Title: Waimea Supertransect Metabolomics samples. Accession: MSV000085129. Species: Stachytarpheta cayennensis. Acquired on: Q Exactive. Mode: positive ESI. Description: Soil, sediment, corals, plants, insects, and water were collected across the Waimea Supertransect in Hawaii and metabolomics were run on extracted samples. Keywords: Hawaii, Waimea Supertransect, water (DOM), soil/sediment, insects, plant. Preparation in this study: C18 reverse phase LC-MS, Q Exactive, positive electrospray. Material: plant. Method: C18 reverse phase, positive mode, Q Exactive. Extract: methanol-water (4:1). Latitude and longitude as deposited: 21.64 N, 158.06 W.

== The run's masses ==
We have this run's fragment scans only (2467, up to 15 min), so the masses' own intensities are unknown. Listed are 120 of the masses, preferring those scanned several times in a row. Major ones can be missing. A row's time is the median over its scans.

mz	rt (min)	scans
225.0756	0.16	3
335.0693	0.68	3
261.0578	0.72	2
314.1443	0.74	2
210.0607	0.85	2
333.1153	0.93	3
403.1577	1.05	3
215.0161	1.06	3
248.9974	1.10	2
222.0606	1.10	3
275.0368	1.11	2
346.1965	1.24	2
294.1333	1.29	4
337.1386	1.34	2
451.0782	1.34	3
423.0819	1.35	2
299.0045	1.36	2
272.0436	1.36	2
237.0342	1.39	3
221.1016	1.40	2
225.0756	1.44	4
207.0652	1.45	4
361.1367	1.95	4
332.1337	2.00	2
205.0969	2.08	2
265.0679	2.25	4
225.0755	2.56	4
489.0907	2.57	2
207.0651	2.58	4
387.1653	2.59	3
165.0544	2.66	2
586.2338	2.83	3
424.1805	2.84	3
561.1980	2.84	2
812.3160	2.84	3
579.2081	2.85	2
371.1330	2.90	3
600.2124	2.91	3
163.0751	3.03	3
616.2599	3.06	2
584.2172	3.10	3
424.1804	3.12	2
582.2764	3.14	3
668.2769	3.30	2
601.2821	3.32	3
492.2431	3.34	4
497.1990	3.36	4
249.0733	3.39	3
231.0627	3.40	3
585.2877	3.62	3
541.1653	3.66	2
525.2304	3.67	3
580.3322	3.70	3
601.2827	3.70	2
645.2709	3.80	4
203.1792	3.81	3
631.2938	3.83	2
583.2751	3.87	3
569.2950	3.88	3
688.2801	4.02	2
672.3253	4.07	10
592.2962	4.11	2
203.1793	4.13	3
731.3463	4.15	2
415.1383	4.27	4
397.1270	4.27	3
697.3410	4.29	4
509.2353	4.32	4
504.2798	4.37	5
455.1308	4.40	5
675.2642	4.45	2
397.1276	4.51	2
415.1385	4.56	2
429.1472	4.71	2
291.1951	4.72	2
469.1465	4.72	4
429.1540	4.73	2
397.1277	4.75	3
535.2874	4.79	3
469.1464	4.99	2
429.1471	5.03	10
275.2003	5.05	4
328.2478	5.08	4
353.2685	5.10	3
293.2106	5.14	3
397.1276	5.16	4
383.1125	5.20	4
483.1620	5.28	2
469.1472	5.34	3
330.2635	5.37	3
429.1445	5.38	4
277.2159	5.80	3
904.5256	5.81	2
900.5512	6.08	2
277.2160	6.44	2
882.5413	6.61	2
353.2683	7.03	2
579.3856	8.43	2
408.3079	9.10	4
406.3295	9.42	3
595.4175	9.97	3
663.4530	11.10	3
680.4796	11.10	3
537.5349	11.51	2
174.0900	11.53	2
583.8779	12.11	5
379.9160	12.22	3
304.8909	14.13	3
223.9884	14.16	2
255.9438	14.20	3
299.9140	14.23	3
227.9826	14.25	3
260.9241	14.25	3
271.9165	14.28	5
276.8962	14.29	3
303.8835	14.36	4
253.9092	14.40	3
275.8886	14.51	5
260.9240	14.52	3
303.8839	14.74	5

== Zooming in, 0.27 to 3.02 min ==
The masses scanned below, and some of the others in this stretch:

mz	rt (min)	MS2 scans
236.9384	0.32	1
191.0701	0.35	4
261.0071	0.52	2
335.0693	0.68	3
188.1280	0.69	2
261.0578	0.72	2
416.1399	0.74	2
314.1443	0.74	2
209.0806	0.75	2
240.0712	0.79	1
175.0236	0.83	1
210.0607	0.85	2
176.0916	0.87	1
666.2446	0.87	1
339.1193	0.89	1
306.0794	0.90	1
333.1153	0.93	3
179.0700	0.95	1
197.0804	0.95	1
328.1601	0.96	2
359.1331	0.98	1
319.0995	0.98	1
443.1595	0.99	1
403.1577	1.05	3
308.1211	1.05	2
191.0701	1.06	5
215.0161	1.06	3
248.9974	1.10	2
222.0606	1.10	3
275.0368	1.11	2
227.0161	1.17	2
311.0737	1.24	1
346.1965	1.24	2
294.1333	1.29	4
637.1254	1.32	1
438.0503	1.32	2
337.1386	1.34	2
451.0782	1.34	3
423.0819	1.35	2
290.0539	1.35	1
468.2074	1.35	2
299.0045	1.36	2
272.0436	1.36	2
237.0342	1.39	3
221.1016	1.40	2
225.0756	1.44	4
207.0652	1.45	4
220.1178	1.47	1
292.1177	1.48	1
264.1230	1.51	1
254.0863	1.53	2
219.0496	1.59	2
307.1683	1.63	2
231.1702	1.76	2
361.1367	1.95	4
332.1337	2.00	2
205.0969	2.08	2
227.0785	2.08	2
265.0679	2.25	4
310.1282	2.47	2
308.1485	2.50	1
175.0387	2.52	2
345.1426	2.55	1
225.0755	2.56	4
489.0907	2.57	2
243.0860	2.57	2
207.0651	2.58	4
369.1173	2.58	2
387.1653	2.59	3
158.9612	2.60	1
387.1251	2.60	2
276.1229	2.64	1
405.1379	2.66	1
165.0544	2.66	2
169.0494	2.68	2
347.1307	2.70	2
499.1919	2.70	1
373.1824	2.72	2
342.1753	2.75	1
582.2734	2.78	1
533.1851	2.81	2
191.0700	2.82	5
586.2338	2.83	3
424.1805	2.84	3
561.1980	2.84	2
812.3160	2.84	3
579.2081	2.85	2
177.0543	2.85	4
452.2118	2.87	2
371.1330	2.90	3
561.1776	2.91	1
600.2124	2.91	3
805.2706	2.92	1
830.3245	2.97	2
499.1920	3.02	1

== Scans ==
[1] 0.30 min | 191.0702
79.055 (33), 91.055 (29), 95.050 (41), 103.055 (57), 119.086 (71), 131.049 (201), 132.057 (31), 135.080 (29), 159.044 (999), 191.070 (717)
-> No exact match. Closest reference: Sinapyl alcohol, COc1cc(C=CCO)cc(OC)c1O ([M+H-H2O]+ 193.0859), shifted by -2.0157 (-H2). Ion formula C11H11O3+. Treat the relationship as a lead only.
Peak formulas, by exact mass:
  79.055 C6H7+
  91.055 C7H7+
  95.050 C6H7O+
  103.055 C8H7+
  119.086 C9H11+
  131.049 C9H7O+
  135.080 C9H11O+
  159.044 C10H7O2+
  191.070 C11H11O3+ precursor

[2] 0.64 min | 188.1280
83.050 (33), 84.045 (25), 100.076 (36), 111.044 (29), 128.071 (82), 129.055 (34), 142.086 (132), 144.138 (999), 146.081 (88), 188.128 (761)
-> The ion is C9H18NO3+. Confidence 0.97.
Peak formulas, by exact mass:
  128.071 C6H10NO2+
  142.086 C7H12NO2+
  144.138 C8H18NO+
  146.081 C6H12NO3+
  188.128 C9H18NO3+ precursor

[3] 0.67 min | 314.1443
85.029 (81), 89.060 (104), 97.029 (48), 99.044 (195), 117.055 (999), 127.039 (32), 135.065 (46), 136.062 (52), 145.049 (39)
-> The ion is C11H24NO9+. Confidence 0.99.
Peak formulas, by exact mass:
  85.029 C4H5O2+
  89.060 C4H9O2+
  97.029 C5H5O2+
  99.044 C5H7O2+
  117.055 C5H9O3+
  135.065 C5H11O4+

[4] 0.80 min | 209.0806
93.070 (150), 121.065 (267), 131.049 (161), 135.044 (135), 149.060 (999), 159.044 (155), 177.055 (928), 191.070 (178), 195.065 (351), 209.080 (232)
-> The ion is C11H13O4+. Confidence 1.00.
Peak formulas, by exact mass:
  93.070 C7H9+
  121.065 C8H9O+
  131.049 C9H7O+
  135.044 C8H7O2+
  149.060 C9H9O2+
  159.044 C10H7O2+
  177.055 C10H9O3+
  191.070 C11H11O3+
  195.065 C10H11O4+
  209.080 C11H13O4+ precursor

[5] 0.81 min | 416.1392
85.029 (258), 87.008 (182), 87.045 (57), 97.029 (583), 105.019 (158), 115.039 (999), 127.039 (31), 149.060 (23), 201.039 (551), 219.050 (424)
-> C14H26NO13+; most likely C14H22O13 as [M+NH4]+. No structure assigned. Confidence 0.96.
Peak formulas, by exact mass:
  85.029 C4H5O2+
  87.008 C3H3O3+
  87.045 C4H7O2+
  97.029 C5H5O2+
  105.019 C3H5O4+
  115.039 C5H7O3+
  201.039 C8H9O6+
  219.050 C8H11O7+

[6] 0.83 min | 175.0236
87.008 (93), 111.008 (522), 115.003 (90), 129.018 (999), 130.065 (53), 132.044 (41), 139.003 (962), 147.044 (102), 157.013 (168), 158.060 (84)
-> The ion is C6H7O6+. Possibly formed in the source. Confidence 1.00.
Peak formulas, by exact mass:
  87.008 C3H3O3+
  111.008 C5H3O3+
  115.003 C4H3O4+
  129.018 C5H5O4+
  157.013 C6H5O5+

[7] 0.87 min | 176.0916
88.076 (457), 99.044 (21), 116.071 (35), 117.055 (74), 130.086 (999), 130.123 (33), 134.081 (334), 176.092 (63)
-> C7H14NO4+; most likely C7H13NO4 as [M+H]+. No structure assigned. Confidence 0.98.
Peak formulas, by exact mass:
  88.076 C4H10NO+
  117.055 C5H9O3+
  130.086 C6H12NO2+
  134.081 C5H12NO3+
  176.092 C7H14NO4+ precursor

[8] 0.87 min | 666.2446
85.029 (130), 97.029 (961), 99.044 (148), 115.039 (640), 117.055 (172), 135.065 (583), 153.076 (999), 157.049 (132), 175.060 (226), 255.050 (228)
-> The ion is C24H44NO20+. Confidence 0.98.
Peak formulas, by exact mass:
  85.029 C4H5O2+
  97.029 C5H5O2+
  99.044 C5H7O2+
  115.039 C5H7O3+
  117.055 C5H9O3+
  135.065 C5H11O4+
  153.076 C5H13O5+
  157.049 C7H9O4+
  175.060 C7H11O5+
  255.050 C11H11O7+

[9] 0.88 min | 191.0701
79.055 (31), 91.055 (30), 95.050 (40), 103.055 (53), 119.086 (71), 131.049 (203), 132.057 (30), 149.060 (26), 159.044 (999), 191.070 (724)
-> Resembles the [M+H-H2O]+ spectrum of Sinapyl alcohol (COc1cc(C=CCO)cc(OC)c1O, m/z 193.0859); the precursor differs by -H2. Ion formula C11H11O3+. The link is tentative.
Peak formulas, by exact mass:
  79.055 C6H7+
  91.055 C7H7+
  95.050 C6H7O+
  103.055 C8H7+
  119.086 C9H11+
  131.049 C9H7O+
  149.060 C9H9O2+
  159.044 C10H7O2+
  191.070 C11H11O3+ precursor

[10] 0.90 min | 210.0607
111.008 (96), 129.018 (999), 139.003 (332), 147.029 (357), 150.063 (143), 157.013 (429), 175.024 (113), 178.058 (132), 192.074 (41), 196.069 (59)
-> Citric acid, O=C(O)CC(O)(CC(=O)O)C(=O)O; C6H8O7, [M+NH4]+. No standard was run. Confidence 0.91.
Peak formulas, by exact mass:
  111.008 C5H3O3+
  129.018 C5H5O4+
  147.029 C5H7O5+
  157.013 C6H5O5+
  175.024 C6H7O6+
Structure candidates for C6H8O7 [M+NH4]+, most likely first:
  Citric acid, O=C(O)CC(O)(CC(=O)O)C(=O)O (0.91)
  none of these (0.09)

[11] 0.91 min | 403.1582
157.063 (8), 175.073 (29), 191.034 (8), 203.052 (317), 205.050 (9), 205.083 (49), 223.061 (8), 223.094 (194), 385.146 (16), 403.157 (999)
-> C16H28NaO10+; most likely C16H28O10 as [M+Na]+. No structure assigned. Confidence 0.99.
Peak formulas, by exact mass:
  175.073 C9H12NaO2+
  203.052 C6H12NaO6+
  205.083 C10H14NaO3+
  223.094 C10H16NaO4+
  385.146 C16H26NaO9+
  403.157 C16H28NaO10+ precursor

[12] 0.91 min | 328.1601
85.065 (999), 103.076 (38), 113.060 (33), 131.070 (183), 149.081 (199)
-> The ion is C12H26NO9+. Confidence 0.99.
Peak formulas, by exact mass:
  85.065 C5H9O+
  131.070 C6H11O3+
  149.081 C6H13O4+

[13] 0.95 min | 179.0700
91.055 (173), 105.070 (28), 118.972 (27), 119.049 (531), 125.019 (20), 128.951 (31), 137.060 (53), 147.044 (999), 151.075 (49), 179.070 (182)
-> The ion is C10H11O3+. Confidence 1.00.
Peak formulas, by exact mass:
  91.055 C7H7+
  119.049 C8H7O+
  137.060 C8H9O2+
  147.044 C9H7O2+
  151.075 C9H11O2+
  179.070 C10H11O3+ precursor

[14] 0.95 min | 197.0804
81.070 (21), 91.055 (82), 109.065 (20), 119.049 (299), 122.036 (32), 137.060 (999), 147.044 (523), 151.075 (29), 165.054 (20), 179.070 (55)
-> The ion is C10H13O4+. Confidence 1.00.
Peak formulas, by exact mass:
  91.055 C7H7+
  119.049 C8H7O+
  137.060 C8H9O2+
  147.044 C9H7O2+
  179.070 C10H11O3+

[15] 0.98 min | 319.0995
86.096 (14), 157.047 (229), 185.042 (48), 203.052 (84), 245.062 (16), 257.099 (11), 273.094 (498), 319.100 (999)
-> C11H20NaO9+; most likely C11H20O9 as [M+Na]+. No structure assigned. Confidence 0.99.
Peak formulas, by exact mass:
  157.047 C5H10NaO4+
  185.042 C6H10NaO5+
  203.052 C6H12NaO6+
  273.094 C10H18NaO7+
  319.100 C11H20NaO9+ precursor

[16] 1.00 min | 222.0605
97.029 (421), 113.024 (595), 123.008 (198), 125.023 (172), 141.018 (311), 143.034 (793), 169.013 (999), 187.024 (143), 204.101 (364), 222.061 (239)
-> C7H12NO7+; most likely C7H8O7 as [M+NH4]+. No structure assigned. Confidence 0.95.
Peak formulas, by exact mass:
  97.029 C5H5O2+
  113.024 C5H5O3+
  125.023 C6H5O3+
  141.018 C6H5O4+
  143.034 C6H7O4+
  169.013 C7H5O5+
  187.024 C7H7O6+
  222.061 C7H12NO7+ precursor

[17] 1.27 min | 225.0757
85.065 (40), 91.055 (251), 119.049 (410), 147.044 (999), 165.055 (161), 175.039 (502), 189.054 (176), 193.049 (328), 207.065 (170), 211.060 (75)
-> The ion is C11H13O5+. Confidence 1.00.
Peak formulas, by exact mass:
  85.065 C5H9O+
  91.055 C7H7+
  119.049 C8H7O+
  147.044 C9H7O2+
  165.055 C9H9O3+
  175.039 C10H7O3+
  189.054 C11H9O3+
  193.049 C10H9O4+
  207.065 C11H11O4+
  211.060 C10H11O5+

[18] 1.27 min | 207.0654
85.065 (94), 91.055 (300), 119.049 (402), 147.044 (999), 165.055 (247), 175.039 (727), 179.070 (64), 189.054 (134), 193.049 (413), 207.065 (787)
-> The ion is C11H11O4+. Confidence 1.00.
Peak formulas, by exact mass:
  91.055 C7H7+
  119.049 C8H7O+
  147.044 C9H7O2+
  165.055 C9H9O3+
  175.039 C10H7O3+
  179.070 C10H11O3+
  189.054 C11H9O3+
  193.049 C10H9O4+
  207.065 C11H11O4+ precursor

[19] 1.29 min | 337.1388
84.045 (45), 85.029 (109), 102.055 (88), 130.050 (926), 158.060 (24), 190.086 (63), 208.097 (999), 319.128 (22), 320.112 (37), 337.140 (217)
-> Tentative composition C16H21N2O6+. Confidence 0.81.
Peak formulas, by exact mass:
  84.045 C4H6NO+
  85.029 C4H5O2+
  102.055 C4H8NO2+
  130.050 C5H8NO3+
  190.086 C11H12NO2+
  208.097 C11H14NO3+
  337.140 C16H21N2O6+ precursor

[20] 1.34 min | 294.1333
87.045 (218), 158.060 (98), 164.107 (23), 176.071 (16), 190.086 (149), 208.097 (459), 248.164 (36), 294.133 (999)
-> The ion is C15H20NO5+. Confidence 0.98.
Peak formulas, by exact mass:
  87.045 C4H7O2+
  158.060 C10H8NO+
  164.107 C10H14NO+
  190.086 C11H12NO2+
  208.097 C11H14NO3+
  294.133 C15H20NO5+ precursor

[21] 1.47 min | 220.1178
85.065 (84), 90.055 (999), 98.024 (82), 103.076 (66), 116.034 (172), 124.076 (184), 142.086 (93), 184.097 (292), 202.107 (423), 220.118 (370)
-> [M+H]+, C9H17NO5, CC(C)(CO)C(O)C(=O)NCCC(=O)O, pantothenic acid [level 2].
Peak formulas, by exact mass:
  85.065 C5H9O+
  90.055 C3H8NO2+
  98.024 C4H4NO2+
  103.076 C5H11O2+ (piece *C(O)C(C)(C)CO)
  116.034 C4H6NO3+ (piece *C(=O)NCCC(=O)O)
  124.076 C7H10NO+
  142.086 C7H12NO2+
  184.097 C9H14NO3+
  202.107 C9H16NO4+
  220.118 C9H18NO5+ precursor

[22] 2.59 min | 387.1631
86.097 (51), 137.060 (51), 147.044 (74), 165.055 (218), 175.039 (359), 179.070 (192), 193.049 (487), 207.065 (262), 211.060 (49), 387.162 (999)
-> Fragments with one fitting formula: 86.097 C5H12N+. No formula scored well. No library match.

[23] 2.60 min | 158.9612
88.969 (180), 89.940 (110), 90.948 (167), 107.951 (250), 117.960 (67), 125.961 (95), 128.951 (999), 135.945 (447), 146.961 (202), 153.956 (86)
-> Likely inorganic or metal-containing ion. Confidence 0.80.

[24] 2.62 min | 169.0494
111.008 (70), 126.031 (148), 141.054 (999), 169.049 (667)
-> Tentatively 2,6-Dimethoxyquinone, COC1=CC(=O)C=C(OC)C1=O (C8H8O4, [M+H]+). Confidence 0.51.
Peak formulas, by exact mass:
  111.008 C5H3O3+
  126.031 C6H6O3+•
  141.054 C7H9O3+
  169.049 C8H9O4+ precursor
Structure candidates for C8H8O4 [M+H]+, most likely first:
  2,6-Dimethoxyquinone, COC1=CC(=O)C=C(OC)C1=O (0.51)
  3-methoxy-6-methylcyclohex-5-ene-1,2,4-trione, COC1C(=O)C=C(C)C(=O)C1=O (0.06)
  none of these (0.43)

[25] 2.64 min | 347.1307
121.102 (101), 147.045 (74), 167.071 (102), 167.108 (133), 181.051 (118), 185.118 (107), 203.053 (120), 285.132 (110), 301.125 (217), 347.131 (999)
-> Neutral losses: CH2O2 to 301.125. Fragments with one fitting formula: 167.071 C9H11O3+, 121.102 C9H13+. No formula scored well. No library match.

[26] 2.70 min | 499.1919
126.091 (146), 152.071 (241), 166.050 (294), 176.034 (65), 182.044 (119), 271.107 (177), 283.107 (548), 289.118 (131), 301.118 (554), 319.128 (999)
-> C22H31N2O11+; most likely C22H30N2O11 as [M+H]+. No structure assigned. Confidence 0.85.
Peak formulas, by exact mass:
  126.091 C7H12NO+
  152.071 C8H10NO2+
  166.050 C8H8NO3+
  176.034 C9H6NO3+
  182.044 C8H8NO4+
  271.107 C15H15N2O3+
  289.118 C15H17N2O4+
  301.118 C16H17N2O4+
  319.128 C16H19N2O5+

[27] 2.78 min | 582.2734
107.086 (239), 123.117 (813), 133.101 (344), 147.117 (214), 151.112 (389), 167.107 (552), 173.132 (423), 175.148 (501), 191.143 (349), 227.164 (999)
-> Tentative composition C25H44NO14+. A better scan would help confirm this. Confidence 0.63.
Peak formulas, by exact mass:
  107.086 C8H11+
  123.117 C9H15+
  133.101 C10H13+
  147.117 C11H15+
  151.112 C10H15O+
  167.107 C10H15O2+
  173.132 C13H17+
  175.148 C13H19+
  191.143 C13H19O+
  227.164 C13H23O3+

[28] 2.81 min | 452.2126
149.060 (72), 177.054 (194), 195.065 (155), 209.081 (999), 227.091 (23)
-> [M+NH4]+ of C19H30O11; a weak lead is 7-O-Ethylmorroniside, CCOC1CC2C(C(=O)OC)=COC(OC3OC(CO)C(O)C(O)C3O)C2C(C)O1 or something close to it. Confidence 0.51.
Peak formulas, by exact mass:
  149.060 C9H9O2+
  177.054 C10H9O3+
  195.065 C10H11O4+
  209.081 C11H13O4+
Structure candidates for C19H30O11 [M+NH4]+, most likely first:
  7-O-Ethylmorroniside, CCOC1CC2C(C(=O)OC)=COC(OC3OC(CO)C(O)C(O)C3O)C2C(C)O1 (0.36)
  Secologanin dimethyl acetal, C=CC1C(OC2OC(CO)C(O)C(O)C2O)OC=C(C(=O)OC)C1CC(OC)OC (0.04)
  CCOC1CC(C)(O)C2C(OC3OC(CO)C(O)C(O)C3O)OC=C(C(=O)OC)C12 (in silico) (0.04)
  CCOC1(C)CC(O)C2C(C(=O)OC)=COC(OC3OC(CO)C(O)C(O)C3O)C21 (in silico) (0.03)
  none of these (0.53)

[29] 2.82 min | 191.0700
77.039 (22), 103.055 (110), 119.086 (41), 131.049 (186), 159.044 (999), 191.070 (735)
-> The ion is C11H11O3+. Confidence 1.00.
Peak formulas, by exact mass:
  103.055 C8H7+
  119.086 C9H11+
  131.049 C9H7O+
  159.044 C10H7O2+
  191.070 C11H11O3+ precursor

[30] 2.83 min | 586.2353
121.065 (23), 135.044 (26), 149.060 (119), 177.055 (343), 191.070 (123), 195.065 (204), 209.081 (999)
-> C23H40NO16+; most likely C23H36O16 as [M+NH4]+. No structure assigned. Confidence 0.99.
Peak formulas, by exact mass:
  149.060 C9H9O2+
  177.055 C10H9O3+
  191.070 C11H11O3+
  195.065 C10H11O4+
  209.081 C11H13O4+
Structure candidates for C23H36O16 [M+NH4]+, most likely first:
  COC(=O)C1=COC(OC2OC(COC3OC(CO)C(O)C(O)C3O)C(O)C(O)C2O)C2C(C)(O)CCC12O (0.12)
  COC(=O)C1=COC(OC2OC(COC3OC(CO)C(O)C(O)C3O)C(O)C(O)C2O)C2C(C)C(O)CC12O (0.06)
  none of these (0.82)

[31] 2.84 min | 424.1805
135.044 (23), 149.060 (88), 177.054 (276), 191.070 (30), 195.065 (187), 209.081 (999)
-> C17H30NO11+; most likely C17H26O11 as [M+NH4]+. No structure assigned. Confidence 0.99. Likely class: Prenol lipids.
Peak formulas, by exact mass:
  149.060 C9H9O2+
  177.054 C10H9O3+
  195.065 C10H11O4+
  209.081 C11H13O4+
Structure candidates for C17H26O11 [M+NH4]+, most likely first:
  Ipolamiide, COC(=O)C1=COC(OC2OC(CO)C(O)C(O)C2O)C2C(C)(O)CCC12O (0.29)
  5,9-epi-penstemoside, COC(=O)C1=COC(OC2OC(CO)C(O)C(O)C2O)C2C(C)CC(O)C12O (0.06)
  Shanzhiside methyl ester, COC(=O)C1=COC(OC2OC(CO)C(O)C(O)C2O)C2C1C(O)CC2(C)O (0.06)
  none of these (0.59)

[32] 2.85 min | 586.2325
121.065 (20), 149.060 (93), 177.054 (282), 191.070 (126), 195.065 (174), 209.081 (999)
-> C23H40NO16+; most likely C23H36O16 as [M+NH4]+. No structure assigned. Confidence 0.99.
Peak formulas, by exact mass:
  149.060 C9H9O2+
  177.054 C10H9O3+
  191.070 C11H11O3+
  195.065 C10H11O4+
  209.081 C11H13O4+
Structure candidates for C23H36O16 [M+NH4]+, most likely first:
  COC(=O)C1=COC(OC2OC(COC3OC(CO)C(O)C(O)C3O)C(O)C(O)C2O)C2C(C)(O)CCC12O (0.12)
  COC(=O)C1=COC(OC2OC(COC3OC(CO)C(O)C(O)C3O)C(O)C(O)C2O)C2C(C)C(O)CC12O (0.06)
  none of these (0.82)

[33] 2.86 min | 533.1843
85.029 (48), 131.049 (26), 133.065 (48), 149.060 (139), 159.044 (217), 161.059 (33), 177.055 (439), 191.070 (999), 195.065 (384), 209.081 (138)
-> The ion is C23H33O14+. Confidence 1.00.
Peak formulas, by exact mass:
  85.029 C4H5O2+
  133.065 C9H9O+
  149.060 C9H9O2+
  159.044 C10H7O2+
  177.055 C10H9O3+
  191.070 C11H11O3+
  195.065 C10H11O4+
  209.081 C11H13O4+
Structure candidates, most likely first:
  COC(=O)C1=COC(OC2OC(COC3OC(CO)C(O)C(O)C3O)C(O)C(O)C2O)C2C1C=CC2(C)O as [M+H-H2O]+ (in silico) (0.05)
  COC(=O)C1=COC(OC2OC(CO)C(O)C(O)C2O)C2C1C=CC2(C)OC1OC(CO)C(O)C(O)C1O as [M+H-H2O]+ (in silico) (0.04)
  COC(=O)C1=COC(OC2OC(COC(C)=O)C(O)C(O)C2O)C2C1C(OC(C)=O)CC2(C)OC(C)=O as [M+H]+ (0.03)
  none of these (0.88)

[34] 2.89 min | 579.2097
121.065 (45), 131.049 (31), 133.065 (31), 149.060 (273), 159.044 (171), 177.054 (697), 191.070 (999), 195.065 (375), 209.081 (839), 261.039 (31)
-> The ion is C28H35O13+. Confidence 1.00.
Peak formulas, by exact mass:
  121.065 C8H9O+
  149.060 C9H9O2+
  159.044 C10H7O2+
  177.054 C10H9O3+
  191.070 C11H11O3+
  195.065 C10H11O4+
  209.081 C11H13O4+

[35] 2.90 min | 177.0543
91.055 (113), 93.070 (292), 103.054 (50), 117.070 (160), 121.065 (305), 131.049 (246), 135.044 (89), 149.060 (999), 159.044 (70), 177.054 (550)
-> The ion is C10H9O3+. Confidence 1.00.
Peak formulas, by exact mass:
  91.055 C7H7+
  93.070 C7H9+
  103.054 C8H7+
  121.065 C8H9O+
  131.049 C9H7O+
  135.044 C8H7O2+
  149.060 C9H9O2+
  159.044 C10H7O2+
  177.054 C10H9O3+ precursor

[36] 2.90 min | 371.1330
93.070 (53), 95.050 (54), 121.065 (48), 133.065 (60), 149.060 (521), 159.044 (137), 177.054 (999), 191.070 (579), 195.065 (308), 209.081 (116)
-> Elutes with scan 31, and the two masses fit one molecule, C17H26O11, as [M+NH4]+ there and [M+H-2H2O]+ here. The ion is then C17H23O9+.
Peak formulas, by exact mass:
  121.065 C8H9O+
  133.065 C9H9O+
  149.060 C9H9O2+
  159.044 C10H7O2+
  177.054 C10H9O3+
  191.070 C11H11O3+
  195.065 C10H11O4+
  209.081 C11H13O4+

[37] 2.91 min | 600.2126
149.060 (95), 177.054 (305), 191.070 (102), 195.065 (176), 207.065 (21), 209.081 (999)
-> The ion is C23H38NO17+. Confidence 1.00.
Peak formulas, by exact mass:
  149.060 C9H9O2+
  177.054 C10H9O3+
  191.070 C11H11O3+
  195.065 C10H11O4+
  209.081 C11H13O4+

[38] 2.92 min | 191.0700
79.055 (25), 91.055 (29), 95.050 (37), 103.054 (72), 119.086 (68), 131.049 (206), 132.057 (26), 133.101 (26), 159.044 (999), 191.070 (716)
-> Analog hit: Sinapyl alcohol | COc1cc(C=CCO)cc(OC)c1O | [M+H-H2O]+ | delta -2.0157 | -H2. That gives C11H11O3+. The scaffold is a hypothesis.
Peak formulas, by exact mass:
  79.055 C6H7+
  91.055 C7H7+
  95.050 C6H7O+
  103.054 C8H7+
  119.086 C9H11+
  131.049 C9H7O+
  159.044 C10H7O2+
  191.070 C11H11O3+ precursor

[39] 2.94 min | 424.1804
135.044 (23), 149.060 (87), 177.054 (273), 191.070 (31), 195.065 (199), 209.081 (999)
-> C17H30NO11+; most likely C17H26O11 as [M+NH4]+. No structure assigned. Confidence 0.99.
Peak formulas, by exact mass:
  149.060 C9H9O2+
  177.054 C10H9O3+
  195.065 C10H11O4+
  209.081 C11H13O4+
Structure candidates for C17H26O11 [M+NH4]+, most likely first:
  Ipolamiide, COC(=O)C1=COC(OC2OC(CO)C(O)C(O)C2O)C2C(C)(O)CCC12O (0.29)
  5,9-epi-penstemoside, COC(=O)C1=COC(OC2OC(CO)C(O)C(O)C2O)C2C(C)CC(O)C12O (0.06)
  Shanzhiside methyl ester, COC(=O)C1=COC(OC2OC(CO)C(O)C(O)C2O)C2C1C(O)CC2(C)O (0.06)
  none of these (0.59)

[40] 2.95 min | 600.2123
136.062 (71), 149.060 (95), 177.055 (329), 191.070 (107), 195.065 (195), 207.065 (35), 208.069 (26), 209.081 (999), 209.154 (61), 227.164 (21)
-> The ion is C23H38NO17+. Confidence 1.00.
Peak formulas, by exact mass:
  149.060 C9H9O2+
  177.055 C10H9O3+
  191.070 C11H11O3+
  195.065 C10H11O4+
  209.081 C11H13O4+
  209.154 C13H21O2+

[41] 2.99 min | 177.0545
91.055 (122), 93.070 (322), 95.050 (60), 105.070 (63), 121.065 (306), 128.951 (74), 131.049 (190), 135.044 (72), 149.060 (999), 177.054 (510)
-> The ion is C10H9O3+. Confidence 1.00.
Peak formulas, by exact mass:
  91.055 C7H7+
  93.070 C7H9+
  95.050 C6H7O+
  105.070 C8H9+
  121.065 C8H9O+
  131.049 C9H7O+
  135.044 C8H7O2+
  149.060 C9H9O2+
  177.054 C10H9O3+ precursor

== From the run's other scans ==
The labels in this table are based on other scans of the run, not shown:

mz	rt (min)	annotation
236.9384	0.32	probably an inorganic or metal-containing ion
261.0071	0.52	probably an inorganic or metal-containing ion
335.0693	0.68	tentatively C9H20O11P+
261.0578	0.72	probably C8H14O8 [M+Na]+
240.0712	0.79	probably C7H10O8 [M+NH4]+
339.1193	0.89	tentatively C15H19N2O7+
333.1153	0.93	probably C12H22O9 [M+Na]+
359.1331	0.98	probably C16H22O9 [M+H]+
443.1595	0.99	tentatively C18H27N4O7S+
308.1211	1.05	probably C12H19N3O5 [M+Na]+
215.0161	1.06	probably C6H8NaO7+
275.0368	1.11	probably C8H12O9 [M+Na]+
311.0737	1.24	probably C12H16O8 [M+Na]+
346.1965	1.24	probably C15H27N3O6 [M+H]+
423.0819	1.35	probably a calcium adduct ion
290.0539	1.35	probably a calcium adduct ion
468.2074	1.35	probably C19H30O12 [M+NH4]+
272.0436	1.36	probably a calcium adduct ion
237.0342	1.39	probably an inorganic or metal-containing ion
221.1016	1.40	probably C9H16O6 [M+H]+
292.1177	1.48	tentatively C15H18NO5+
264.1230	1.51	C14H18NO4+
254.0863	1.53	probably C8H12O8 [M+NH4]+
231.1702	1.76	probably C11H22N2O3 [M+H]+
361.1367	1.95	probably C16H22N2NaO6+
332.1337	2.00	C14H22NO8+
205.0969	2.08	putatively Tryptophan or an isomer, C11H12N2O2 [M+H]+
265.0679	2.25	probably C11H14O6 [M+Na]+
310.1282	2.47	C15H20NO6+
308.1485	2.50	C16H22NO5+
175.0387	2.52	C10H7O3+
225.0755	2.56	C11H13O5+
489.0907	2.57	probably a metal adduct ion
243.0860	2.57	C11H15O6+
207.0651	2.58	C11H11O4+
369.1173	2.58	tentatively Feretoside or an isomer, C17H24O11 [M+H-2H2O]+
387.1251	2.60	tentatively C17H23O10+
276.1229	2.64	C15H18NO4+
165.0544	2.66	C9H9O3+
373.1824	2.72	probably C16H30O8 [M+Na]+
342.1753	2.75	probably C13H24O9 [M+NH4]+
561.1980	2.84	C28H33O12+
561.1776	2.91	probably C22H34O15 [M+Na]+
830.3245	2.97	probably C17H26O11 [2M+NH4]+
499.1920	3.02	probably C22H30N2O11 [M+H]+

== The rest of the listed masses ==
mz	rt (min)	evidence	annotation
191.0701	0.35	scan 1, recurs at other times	C11H11O3+ (perhaps background, or a peak's tail)
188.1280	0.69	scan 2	C9H18NO3+
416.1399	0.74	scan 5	probably C14H22O13 [M+NH4]+
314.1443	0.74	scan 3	C11H24NO9+
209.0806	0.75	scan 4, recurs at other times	C11H13O4+ (perhaps background, or a peak's tail)
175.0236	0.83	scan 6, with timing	probably [M+H-H2O]+ of the molecule that gives 210.0607 (Citric acid)
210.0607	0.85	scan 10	Citric acid, C6H8O7 [M+NH4]+
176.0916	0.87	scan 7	probably C7H13NO4 [M+H]+
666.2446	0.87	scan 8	C24H44NO20+
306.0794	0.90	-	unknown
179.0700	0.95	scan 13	C10H11O3+
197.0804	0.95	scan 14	C10H13O4+
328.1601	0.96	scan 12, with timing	probably [M+NH4]+ of the molecule that gives 333.1153 (C12H22O9)
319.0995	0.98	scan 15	probably C11H20O9 [M+Na]+
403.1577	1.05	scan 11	probably C16H28O10 [M+Na]+
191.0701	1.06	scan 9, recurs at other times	C11H11O3+ (perhaps background, or a peak's tail)
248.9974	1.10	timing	probably [M+2Na-H]+ of the molecule that gives 222.0606 (C7H8O7)
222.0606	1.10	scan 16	probably C7H8O7 [M+NH4]+
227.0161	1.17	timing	probably [M+Na]+ of the molecule that gives 222.0606 (C7H8O7)
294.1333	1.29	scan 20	C15H20NO5+
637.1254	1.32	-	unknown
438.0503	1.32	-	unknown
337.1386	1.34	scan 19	tentatively C16H21N2O6+
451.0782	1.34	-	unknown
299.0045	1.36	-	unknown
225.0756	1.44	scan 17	C11H13O5+
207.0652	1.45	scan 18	C11H11O4+
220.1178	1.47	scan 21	putatively pantothenic acid, C9H17NO5 [M+H]+
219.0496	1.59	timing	probably [M+H-H2O]+ of the molecule that gives 254.0863 (C8H12O8)
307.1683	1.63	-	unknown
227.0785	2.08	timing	probably [M+Na]+ of the molecule that gives 205.0969 (putatively Tryptophan or an isomer)
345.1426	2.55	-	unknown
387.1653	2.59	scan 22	unknown
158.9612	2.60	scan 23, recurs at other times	probably an inorganic or metal-containing ion (perhaps background, or a peak's tail)
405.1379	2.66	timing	probably [M+H]+ of the molecule that gives 369.1173 (tentatively Feretoside or an isomer)
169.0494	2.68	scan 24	tentatively 2,6-Dimethoxyquinone, C8H8O4 [M+H]+
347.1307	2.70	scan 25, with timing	probably [M+Na]+ of the molecule that gives 342.1753 (C13H24O9)
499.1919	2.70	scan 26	probably C22H30N2O11 [M+H]+
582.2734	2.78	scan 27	tentatively C25H44NO14+
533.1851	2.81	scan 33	C23H33O14+
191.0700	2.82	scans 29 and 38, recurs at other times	C11H11O3+ (perhaps background, or a peak's tail)
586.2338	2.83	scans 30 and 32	probably C23H36O16 [M+NH4]+
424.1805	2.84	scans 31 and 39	probably C17H26O11 [M+NH4]+
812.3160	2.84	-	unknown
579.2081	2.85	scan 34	C28H35O13+
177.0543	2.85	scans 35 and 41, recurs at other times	C10H9O3+ (perhaps background, or a peak's tail)
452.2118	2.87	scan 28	tentatively 7-O-Ethylmorroniside or an isomer, C19H30O11 [M+NH4]+
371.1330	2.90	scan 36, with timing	probably [M+H-2H2O]+ of the molecule that gives 424.1805 (C17H26O11)
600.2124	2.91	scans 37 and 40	C23H38NO17+
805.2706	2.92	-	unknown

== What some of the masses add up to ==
- At 0.85 min, 2 masses probably come from one molecule, Citric acid (C6H8O7): 210.0607 [M+NH4]+ and 175.0236 [M+H-H2O]+.
- At 0.93 min, 2 masses probably come from one molecule, C12H22O9: 333.1153 [M+Na]+ and 328.1601 [M+NH4]+.
- At 1.10 min, 3 masses probably come from one molecule, C7H8O7: 222.0606 [M+NH4]+, 227.0161 [M+Na]+ and 248.9974 [M+2Na-H]+.
- At 1.53 min, 2 masses probably come from one molecule, C8H12O8: 254.0863 [M+NH4]+ and 219.0496 [M+H-H2O]+.
- At 2.08 min, 2 masses probably come from one molecule, putatively Tryptophan or an isomer (C11H12N2O2): 205.0969 [M+H]+ and 227.0785 [M+Na]+.
- At 2.58 min, 2 masses probably come from one molecule, tentatively Feretoside or an isomer (C17H24O11): 369.1173 [M+H-2H2O]+ and 405.1379 [M+H]+.
- At 2.75 min, 2 masses probably come from one molecule, C13H24O9: 342.1753 [M+NH4]+ and 347.1307 [M+Na]+.
- At 2.84 min, 2 masses probably come from one molecule, C17H26O11: 424.1805 [M+NH4]+ and 371.1330 [M+H-2H2O]+.